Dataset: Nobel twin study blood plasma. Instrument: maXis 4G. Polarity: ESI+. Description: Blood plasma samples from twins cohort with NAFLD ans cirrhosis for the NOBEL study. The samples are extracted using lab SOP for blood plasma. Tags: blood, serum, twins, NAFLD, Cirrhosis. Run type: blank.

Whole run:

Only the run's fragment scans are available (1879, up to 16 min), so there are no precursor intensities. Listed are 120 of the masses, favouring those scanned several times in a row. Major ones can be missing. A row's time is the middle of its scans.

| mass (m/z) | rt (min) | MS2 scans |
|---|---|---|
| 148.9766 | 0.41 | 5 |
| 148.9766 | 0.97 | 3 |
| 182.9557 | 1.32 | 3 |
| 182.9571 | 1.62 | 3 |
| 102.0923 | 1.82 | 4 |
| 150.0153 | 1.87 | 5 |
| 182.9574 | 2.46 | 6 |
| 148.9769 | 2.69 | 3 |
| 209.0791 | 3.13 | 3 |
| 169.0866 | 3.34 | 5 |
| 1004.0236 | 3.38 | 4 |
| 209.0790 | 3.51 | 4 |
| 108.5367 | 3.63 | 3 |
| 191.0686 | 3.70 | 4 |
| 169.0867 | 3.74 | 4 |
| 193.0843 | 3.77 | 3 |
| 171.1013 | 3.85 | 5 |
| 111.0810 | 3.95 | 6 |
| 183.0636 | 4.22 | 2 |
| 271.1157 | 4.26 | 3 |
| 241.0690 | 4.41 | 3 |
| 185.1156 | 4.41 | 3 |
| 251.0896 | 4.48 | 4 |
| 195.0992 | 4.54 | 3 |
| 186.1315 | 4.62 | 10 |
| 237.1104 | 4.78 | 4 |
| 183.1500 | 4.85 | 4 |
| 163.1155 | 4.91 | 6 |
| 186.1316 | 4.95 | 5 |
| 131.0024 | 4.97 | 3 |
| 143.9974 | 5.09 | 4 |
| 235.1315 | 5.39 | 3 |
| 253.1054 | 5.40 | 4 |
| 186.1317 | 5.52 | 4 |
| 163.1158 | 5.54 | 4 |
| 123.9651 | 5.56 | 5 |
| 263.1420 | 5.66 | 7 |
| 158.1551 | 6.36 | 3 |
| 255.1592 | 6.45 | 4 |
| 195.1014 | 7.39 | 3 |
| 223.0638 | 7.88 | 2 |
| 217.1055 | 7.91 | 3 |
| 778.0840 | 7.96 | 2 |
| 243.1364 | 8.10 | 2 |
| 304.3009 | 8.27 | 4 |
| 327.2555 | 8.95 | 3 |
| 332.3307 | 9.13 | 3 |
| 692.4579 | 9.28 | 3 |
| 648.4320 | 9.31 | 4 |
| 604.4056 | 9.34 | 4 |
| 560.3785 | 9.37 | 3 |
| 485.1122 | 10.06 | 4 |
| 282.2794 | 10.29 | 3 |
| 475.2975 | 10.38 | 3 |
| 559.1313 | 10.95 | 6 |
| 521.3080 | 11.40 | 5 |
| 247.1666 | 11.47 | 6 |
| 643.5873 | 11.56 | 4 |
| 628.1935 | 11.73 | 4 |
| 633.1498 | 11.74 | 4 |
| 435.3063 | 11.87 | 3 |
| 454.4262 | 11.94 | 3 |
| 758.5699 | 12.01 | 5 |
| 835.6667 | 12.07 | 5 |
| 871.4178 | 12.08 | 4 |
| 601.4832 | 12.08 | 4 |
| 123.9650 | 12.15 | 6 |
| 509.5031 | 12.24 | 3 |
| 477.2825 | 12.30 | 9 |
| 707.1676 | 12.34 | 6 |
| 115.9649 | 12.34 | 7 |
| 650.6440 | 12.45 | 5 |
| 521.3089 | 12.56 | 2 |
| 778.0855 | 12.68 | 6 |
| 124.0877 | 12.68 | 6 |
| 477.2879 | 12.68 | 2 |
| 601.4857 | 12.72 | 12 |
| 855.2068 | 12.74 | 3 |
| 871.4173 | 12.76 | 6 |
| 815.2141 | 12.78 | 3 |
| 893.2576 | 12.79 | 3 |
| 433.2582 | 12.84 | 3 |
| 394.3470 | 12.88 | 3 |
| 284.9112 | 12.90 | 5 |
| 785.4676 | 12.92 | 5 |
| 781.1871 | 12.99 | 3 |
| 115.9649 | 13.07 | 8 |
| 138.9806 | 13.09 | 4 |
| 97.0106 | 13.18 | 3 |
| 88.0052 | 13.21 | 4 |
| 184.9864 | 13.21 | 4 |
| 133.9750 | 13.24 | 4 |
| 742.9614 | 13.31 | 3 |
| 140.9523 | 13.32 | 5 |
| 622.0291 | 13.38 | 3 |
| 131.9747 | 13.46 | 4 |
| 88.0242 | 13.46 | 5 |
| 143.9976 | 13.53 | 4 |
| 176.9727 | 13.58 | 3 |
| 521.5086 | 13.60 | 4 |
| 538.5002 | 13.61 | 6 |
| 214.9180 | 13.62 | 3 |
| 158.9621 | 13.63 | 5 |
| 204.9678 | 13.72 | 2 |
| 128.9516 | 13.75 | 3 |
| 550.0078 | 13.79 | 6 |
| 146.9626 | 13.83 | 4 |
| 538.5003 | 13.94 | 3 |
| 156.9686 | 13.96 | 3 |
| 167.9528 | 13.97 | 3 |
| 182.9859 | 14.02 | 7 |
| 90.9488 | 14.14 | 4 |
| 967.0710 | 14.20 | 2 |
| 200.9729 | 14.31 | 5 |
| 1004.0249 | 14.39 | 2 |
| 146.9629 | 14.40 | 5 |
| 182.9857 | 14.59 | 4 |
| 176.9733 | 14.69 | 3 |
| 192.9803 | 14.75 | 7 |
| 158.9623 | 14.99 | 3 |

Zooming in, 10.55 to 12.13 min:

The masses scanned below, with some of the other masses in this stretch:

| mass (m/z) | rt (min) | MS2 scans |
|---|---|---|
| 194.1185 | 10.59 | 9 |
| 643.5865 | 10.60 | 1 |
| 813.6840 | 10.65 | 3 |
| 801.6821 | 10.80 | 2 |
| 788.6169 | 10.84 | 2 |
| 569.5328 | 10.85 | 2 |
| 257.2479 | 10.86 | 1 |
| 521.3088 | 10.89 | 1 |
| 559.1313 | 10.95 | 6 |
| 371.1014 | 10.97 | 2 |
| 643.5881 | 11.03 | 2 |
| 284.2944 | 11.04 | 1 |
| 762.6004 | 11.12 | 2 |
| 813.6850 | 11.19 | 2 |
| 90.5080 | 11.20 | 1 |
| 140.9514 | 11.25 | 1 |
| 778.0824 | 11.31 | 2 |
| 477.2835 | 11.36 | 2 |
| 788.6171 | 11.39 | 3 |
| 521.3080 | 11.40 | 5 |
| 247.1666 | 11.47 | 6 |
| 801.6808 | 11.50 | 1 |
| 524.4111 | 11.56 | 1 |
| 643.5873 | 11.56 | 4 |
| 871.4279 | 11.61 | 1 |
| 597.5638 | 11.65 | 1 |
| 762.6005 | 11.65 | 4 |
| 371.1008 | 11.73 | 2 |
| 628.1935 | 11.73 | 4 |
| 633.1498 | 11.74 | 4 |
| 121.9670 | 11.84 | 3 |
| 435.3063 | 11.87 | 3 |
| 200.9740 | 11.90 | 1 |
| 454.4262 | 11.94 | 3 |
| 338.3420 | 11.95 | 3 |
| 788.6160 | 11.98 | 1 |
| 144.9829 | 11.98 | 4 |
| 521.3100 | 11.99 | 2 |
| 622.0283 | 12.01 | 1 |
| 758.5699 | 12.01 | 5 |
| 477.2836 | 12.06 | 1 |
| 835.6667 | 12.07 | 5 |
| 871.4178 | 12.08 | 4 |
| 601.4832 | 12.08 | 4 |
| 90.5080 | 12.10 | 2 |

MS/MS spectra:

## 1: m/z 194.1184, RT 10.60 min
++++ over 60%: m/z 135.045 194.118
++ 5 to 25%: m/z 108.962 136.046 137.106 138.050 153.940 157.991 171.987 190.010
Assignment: Best ion formula, uncertain: C11H16NO2+. This scan alone may not settle the call.

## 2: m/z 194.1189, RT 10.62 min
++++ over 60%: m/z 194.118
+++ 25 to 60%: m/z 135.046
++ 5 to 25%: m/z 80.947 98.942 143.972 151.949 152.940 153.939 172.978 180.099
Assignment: Best ion formula, uncertain: C11H16NO2+. This scan alone may not settle the call. Much of the strong signal is not assigned to this ion.

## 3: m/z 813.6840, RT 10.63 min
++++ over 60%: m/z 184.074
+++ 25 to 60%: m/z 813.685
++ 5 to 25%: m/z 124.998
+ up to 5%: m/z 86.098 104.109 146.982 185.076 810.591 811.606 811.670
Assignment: Lipid SM 42:2;O2 (C47H93N2O6P, [M+H]+); chains and positions are not fixed.
Peaks:
m/z 813.685 C47H94N2O6P+ (precursor)
m/z 184.074 C5H15NO4P+
m/z 124.998 C4HN2O3+

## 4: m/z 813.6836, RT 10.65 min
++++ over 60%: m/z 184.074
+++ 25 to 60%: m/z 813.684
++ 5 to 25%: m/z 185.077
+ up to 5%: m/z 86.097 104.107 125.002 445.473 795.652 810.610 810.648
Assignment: sphingomyelin; SM 42:2;O2; C47H93N2O6P; [M+H]+.
Peaks:
m/z 813.684 C47H94N2O6P+ (precursor)
m/z 184.074 C5H15NO4P+

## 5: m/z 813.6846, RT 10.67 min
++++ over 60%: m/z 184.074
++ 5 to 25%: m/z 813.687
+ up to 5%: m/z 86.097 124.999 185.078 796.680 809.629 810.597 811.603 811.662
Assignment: Level 3: SM 42:2;O2 | C47H93N2O6P | [M+H]+. Only the total of carbons and double bonds is known.
Peaks:
m/z 813.687 C47H94N2O6P+ (precursor)
m/z 184.074 C5H15NO4P+

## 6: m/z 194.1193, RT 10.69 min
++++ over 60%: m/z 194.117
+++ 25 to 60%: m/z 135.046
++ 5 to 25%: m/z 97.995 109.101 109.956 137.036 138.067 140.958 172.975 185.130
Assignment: Losses from the precursor: C3H9N to 135.046.

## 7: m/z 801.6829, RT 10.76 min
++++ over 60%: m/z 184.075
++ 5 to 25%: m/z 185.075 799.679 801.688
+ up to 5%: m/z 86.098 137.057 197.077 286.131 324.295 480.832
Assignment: sphingomyelin; SM 41:1;O2; C46H93N2O6P; [M+H]+.

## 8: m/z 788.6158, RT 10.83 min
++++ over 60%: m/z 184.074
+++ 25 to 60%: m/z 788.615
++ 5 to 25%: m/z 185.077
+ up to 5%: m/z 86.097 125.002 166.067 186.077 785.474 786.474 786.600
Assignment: Lipid: PC 36:1 (C44H86NO8P, [M+H]+).
Peaks:
m/z 788.615 C44H87NO8P+ (precursor)
m/z 184.074 C5H15NO4P+

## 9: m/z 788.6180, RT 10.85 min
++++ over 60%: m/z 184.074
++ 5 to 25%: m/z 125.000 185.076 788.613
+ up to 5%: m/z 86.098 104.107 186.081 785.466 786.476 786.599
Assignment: phosphatidylcholine; PC 36:1; C44H86NO8P; [M+H]+.
Peaks:
m/z 788.613 C44H87NO8P+ (precursor)
m/z 184.074 C5H15NO4P+
m/z 125.000 C2H6O4P+

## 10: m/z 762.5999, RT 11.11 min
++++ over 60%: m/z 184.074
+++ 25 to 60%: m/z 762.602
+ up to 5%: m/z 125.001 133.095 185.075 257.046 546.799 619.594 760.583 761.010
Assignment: phosphatidylcholine; PC 34:0; C42H84NO8P; [M+H]+.
Peaks:
m/z 762.602 C42H85NO8P+ (precursor)
m/z 184.074 C5H15NO4P+

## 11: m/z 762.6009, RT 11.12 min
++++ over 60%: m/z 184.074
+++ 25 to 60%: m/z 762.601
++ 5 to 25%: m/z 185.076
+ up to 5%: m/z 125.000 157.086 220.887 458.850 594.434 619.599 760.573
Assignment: Lipid: PC 34:0 (C42H84NO8P, [M+H]+).
Peaks:
m/z 762.601 C42H85NO8P+ (precursor)
m/z 184.074 C5H15NO4P+
m/z 125.000 C2H6O4P+

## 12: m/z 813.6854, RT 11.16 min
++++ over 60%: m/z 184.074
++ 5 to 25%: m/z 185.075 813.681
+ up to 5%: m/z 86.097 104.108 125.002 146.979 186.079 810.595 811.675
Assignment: [M+H]+ of SM 42:2;O2, C47H93N2O6P (rule-based lipid annotation). Only the total of carbons and double bonds is known.
Peaks:
m/z 813.681 C47H94N2O6P+ (precursor)
m/z 184.074 C5H15NO4P+

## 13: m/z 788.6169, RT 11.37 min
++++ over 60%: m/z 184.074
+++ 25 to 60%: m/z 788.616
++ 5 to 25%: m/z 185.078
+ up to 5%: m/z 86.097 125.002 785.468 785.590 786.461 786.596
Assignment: Level 3: PC 36:1 | C44H86NO8P | [M+H]+.
Peaks:
m/z 788.616 C44H87NO8P+ (precursor)
m/z 184.074 C5H15NO4P+

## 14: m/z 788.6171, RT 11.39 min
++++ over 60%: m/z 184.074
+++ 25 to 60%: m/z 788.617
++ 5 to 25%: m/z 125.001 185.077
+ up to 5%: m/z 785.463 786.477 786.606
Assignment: Lipid: PC 36:1 (C44H86NO8P, [M+H]+). Only the total of carbons and double bonds is known.
Peaks:
m/z 788.617 C44H87NO8P+ (precursor)
m/z 184.074 C5H15NO4P+

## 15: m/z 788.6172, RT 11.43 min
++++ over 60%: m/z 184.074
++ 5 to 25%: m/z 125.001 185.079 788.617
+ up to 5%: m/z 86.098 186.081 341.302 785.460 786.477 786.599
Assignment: Lipid: PC 36:1 (C44H86NO8P, [M+H]+).
Peaks:
m/z 788.617 C44H87NO8P+ (precursor)
m/z 184.074 C5H15NO4P+
m/z 125.001 C2H6O4P+

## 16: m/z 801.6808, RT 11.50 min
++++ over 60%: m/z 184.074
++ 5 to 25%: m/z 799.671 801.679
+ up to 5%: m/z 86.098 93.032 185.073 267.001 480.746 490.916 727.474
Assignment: SM 41:1;O2, C46H93N2O6P, [M+H]+; sphingomyelin by its class-specific fragments.
Peaks:
m/z 801.679 C46H94N2O6P+ (precursor)
m/z 184.074 C5H15NO4P+

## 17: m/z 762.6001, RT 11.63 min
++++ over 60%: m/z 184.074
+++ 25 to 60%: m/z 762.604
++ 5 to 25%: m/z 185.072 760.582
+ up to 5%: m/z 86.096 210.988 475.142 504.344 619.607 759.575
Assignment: Level 3: PC 34:0 | C42H84NO8P | [M+H]+.
Peaks:
m/z 762.604 C42H85NO8P+ (precursor)
m/z 184.074 C5H15NO4P+

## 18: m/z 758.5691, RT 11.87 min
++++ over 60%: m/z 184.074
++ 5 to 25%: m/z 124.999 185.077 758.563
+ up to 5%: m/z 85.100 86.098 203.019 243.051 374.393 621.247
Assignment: Fragments are those of a phosphatidylcholine. Mass fits PC 34:2, C42H80NO8P, as [M+H]+. Only the total of carbons and double bonds is known.
Peaks:
m/z 758.563 C42H81NO8P+ (precursor)
m/z 124.999 C2H6O4P+

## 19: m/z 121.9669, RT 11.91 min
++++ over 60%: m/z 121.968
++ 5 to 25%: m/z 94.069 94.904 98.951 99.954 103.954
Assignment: Likely inorganic or metal-containing ion.

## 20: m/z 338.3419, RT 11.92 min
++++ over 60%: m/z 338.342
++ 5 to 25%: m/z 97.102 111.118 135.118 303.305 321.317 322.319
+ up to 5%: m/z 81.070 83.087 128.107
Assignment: Ion C22H44NO+, likely [M+H]+ of C22H43NO; structure open.
Peaks:
m/z 338.342 C22H44NO+ (precursor)
m/z 321.317 C22H41O+ (NH3 lost)
m/z 303.305 C22H39+ (H2O + NH3 lost)
m/z 135.118 C10H15+
m/z 128.107 C7H14NO+
m/z 111.118 C8H15+
m/z 81.070 C6H9+

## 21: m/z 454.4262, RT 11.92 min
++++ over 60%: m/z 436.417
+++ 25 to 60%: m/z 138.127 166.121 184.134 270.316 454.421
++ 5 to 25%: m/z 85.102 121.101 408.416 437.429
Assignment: Not annotated.

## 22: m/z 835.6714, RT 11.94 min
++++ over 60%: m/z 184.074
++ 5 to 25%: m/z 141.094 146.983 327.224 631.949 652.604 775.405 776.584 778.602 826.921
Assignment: Best ion formula, uncertain: C49H92N2O6P+.

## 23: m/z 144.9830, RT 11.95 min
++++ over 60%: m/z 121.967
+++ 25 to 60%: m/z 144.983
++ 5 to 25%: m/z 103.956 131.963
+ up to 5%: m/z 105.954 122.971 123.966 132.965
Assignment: Likely chromium adduct ion: CrC2H7NO3+. This scan alone may not settle the call.

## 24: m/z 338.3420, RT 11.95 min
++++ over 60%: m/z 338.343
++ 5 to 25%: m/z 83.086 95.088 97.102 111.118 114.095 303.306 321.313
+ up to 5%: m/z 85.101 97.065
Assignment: Ion C22H44NO+, likely [M+H]+ of C22H43NO; structure open. Likely class: Fatty Acyls.
Peaks:
m/z 338.343 C22H44NO+ (precursor)
m/z 321.313 C22H41O+ (NH3 lost)
m/z 303.306 C22H39+ (H2O + NH3 lost)
m/z 111.118 C8H15+
m/z 97.102 C7H13+
m/z 97.065 C6H9O+
m/z 85.101 C6H13+
m/z 83.086 C6H11+

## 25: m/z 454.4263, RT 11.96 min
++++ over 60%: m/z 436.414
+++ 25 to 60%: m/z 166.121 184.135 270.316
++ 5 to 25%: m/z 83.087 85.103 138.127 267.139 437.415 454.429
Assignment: Composition C28H56NO3+; not identified further.

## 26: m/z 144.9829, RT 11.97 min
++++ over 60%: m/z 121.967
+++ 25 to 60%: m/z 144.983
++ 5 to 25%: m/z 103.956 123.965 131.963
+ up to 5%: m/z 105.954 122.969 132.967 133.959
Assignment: Likely chromium adduct ion: CrC2H7NO3+. This scan alone may not settle the call.

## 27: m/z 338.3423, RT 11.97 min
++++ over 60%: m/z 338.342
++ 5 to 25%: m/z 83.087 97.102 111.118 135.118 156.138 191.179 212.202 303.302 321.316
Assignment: Likely the lipid FA 22:1 amide (C22H43NO, [M+H]+).

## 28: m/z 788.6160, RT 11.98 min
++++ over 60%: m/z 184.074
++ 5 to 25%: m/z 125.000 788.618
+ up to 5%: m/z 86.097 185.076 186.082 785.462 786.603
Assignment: [M+H]+ of PC 36:1, C44H86NO8P (rule-based lipid annotation).
Peaks:
m/z 788.618 C44H87NO8P+ (precursor)
m/z 184.074 C5H15NO4P+
m/z 125.000 C2H6O4P+

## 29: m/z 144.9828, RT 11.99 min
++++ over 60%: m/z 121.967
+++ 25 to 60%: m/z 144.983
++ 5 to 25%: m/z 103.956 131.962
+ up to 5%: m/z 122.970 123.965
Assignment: Likely chromium adduct ion: CrC2H7NO3+. This scan alone may not settle the call.

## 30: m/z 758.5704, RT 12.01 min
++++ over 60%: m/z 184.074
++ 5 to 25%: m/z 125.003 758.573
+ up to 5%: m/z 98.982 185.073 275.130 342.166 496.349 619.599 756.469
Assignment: Lipid: PC 34:2 (C42H80NO8P, [M+H]+).
Peaks:
m/z 758.573 C42H81NO8P+ (precursor)
m/z 184.074 C5H15NO4P+

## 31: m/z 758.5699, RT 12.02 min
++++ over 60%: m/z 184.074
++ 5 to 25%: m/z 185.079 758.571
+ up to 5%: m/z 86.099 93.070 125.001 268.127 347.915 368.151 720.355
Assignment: Lipid: PC 34:2 (C42H80NO8P, [M+H]+).
Peaks:
m/z 758.571 C42H81NO8P+ (precursor)
m/z 184.074 C5H15NO4P+

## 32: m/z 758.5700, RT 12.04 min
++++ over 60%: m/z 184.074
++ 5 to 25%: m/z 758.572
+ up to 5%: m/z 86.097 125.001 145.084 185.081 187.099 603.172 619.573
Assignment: [M+H]+ of PC 34:2, C42H80NO8P (rule-based lipid annotation).
Peaks:
m/z 758.572 C42H81NO8P+ (precursor)
m/z 184.074 C5H15NO4P+

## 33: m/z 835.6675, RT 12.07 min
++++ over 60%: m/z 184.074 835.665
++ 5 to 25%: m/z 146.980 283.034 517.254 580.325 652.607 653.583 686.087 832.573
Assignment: Likely the lipid SM 44:5;O2 (C49H91N2O6P, [M+H]+).

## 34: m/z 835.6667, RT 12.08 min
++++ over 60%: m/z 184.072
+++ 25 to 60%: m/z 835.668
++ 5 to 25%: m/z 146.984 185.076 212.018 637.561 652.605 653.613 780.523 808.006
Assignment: Best ion formula, uncertain: C49H92N2O6P+. This scan alone may not settle the call.

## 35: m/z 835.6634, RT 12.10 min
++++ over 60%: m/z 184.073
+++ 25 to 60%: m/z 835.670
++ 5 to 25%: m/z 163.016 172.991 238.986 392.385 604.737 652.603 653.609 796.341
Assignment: Best ion formula, uncertain: C49H92N2O6P+. This scan alone may not settle the call.

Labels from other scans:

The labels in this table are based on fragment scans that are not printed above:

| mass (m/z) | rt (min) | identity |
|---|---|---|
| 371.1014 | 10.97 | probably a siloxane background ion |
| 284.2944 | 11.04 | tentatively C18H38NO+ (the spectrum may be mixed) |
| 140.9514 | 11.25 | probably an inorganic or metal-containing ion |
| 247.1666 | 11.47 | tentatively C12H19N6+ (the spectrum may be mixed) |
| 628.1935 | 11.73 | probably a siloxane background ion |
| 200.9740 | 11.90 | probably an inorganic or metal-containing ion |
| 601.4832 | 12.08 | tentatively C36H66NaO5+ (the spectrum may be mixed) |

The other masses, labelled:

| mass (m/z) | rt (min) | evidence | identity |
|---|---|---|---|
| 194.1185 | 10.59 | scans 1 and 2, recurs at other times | tentatively C11H16NO2+ (perhaps background, or a peak's tail) |
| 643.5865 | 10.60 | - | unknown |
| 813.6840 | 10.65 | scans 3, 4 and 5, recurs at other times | SM 42:2;O2, C47H93N2O6P [M+H]+ (perhaps background, or a peak's tail) |
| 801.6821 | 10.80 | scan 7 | SM 41:1;O2, C46H93N2O6P [M+H]+ |
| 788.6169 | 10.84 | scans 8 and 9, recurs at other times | PC 36:1, C44H86NO8P [M+H]+ (perhaps background, or a peak's tail) |
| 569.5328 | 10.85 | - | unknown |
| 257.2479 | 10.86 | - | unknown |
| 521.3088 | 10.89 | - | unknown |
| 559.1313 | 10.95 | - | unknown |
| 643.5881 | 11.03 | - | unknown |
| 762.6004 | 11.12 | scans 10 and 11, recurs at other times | PC 34:0, C42H84NO8P [M+H]+ (perhaps background, or a peak's tail) |
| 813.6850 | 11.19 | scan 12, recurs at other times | SM 42:2;O2, C47H93N2O6P [M+H]+ (perhaps background, or a peak's tail) |
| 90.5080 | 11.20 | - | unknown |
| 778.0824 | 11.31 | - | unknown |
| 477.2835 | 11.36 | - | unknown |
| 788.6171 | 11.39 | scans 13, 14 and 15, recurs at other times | PC 36:1, C44H86NO8P [M+H]+ (perhaps background, or a peak's tail) |
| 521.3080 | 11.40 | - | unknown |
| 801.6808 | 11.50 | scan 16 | SM 41:1;O2, C46H93N2O6P [M+H]+ |
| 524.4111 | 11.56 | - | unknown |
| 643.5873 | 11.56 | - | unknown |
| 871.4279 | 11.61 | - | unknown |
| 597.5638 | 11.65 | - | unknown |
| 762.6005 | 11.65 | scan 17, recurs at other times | PC 34:0, C42H84NO8P [M+H]+ (perhaps background, or a peak's tail) |
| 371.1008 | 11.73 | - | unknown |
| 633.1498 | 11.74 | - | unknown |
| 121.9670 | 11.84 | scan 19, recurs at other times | probably an inorganic or metal-containing ion (perhaps background, or a peak's tail) |
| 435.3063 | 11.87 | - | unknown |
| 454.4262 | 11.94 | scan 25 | probably C28H56NO3+ |
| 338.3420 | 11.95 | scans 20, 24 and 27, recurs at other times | likely FA 22:1 amide, C22H43NO [M+H]+, usually a lab contaminant (perhaps background, or a peak's tail) |
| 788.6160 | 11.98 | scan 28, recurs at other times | PC 36:1, C44H86NO8P [M+H]+ (perhaps background, or a peak's tail) |
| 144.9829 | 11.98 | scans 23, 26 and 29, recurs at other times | probably a chromium adduct ion (perhaps background, or a peak's tail) |
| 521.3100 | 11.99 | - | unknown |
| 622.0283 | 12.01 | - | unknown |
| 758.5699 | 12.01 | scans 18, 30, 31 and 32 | PC 34:2, C42H80NO8P [M+H]+ |
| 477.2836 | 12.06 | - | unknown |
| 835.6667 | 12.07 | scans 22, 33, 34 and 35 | likely SM 44:5;O2, C49H91N2O6P [M+H]+ |
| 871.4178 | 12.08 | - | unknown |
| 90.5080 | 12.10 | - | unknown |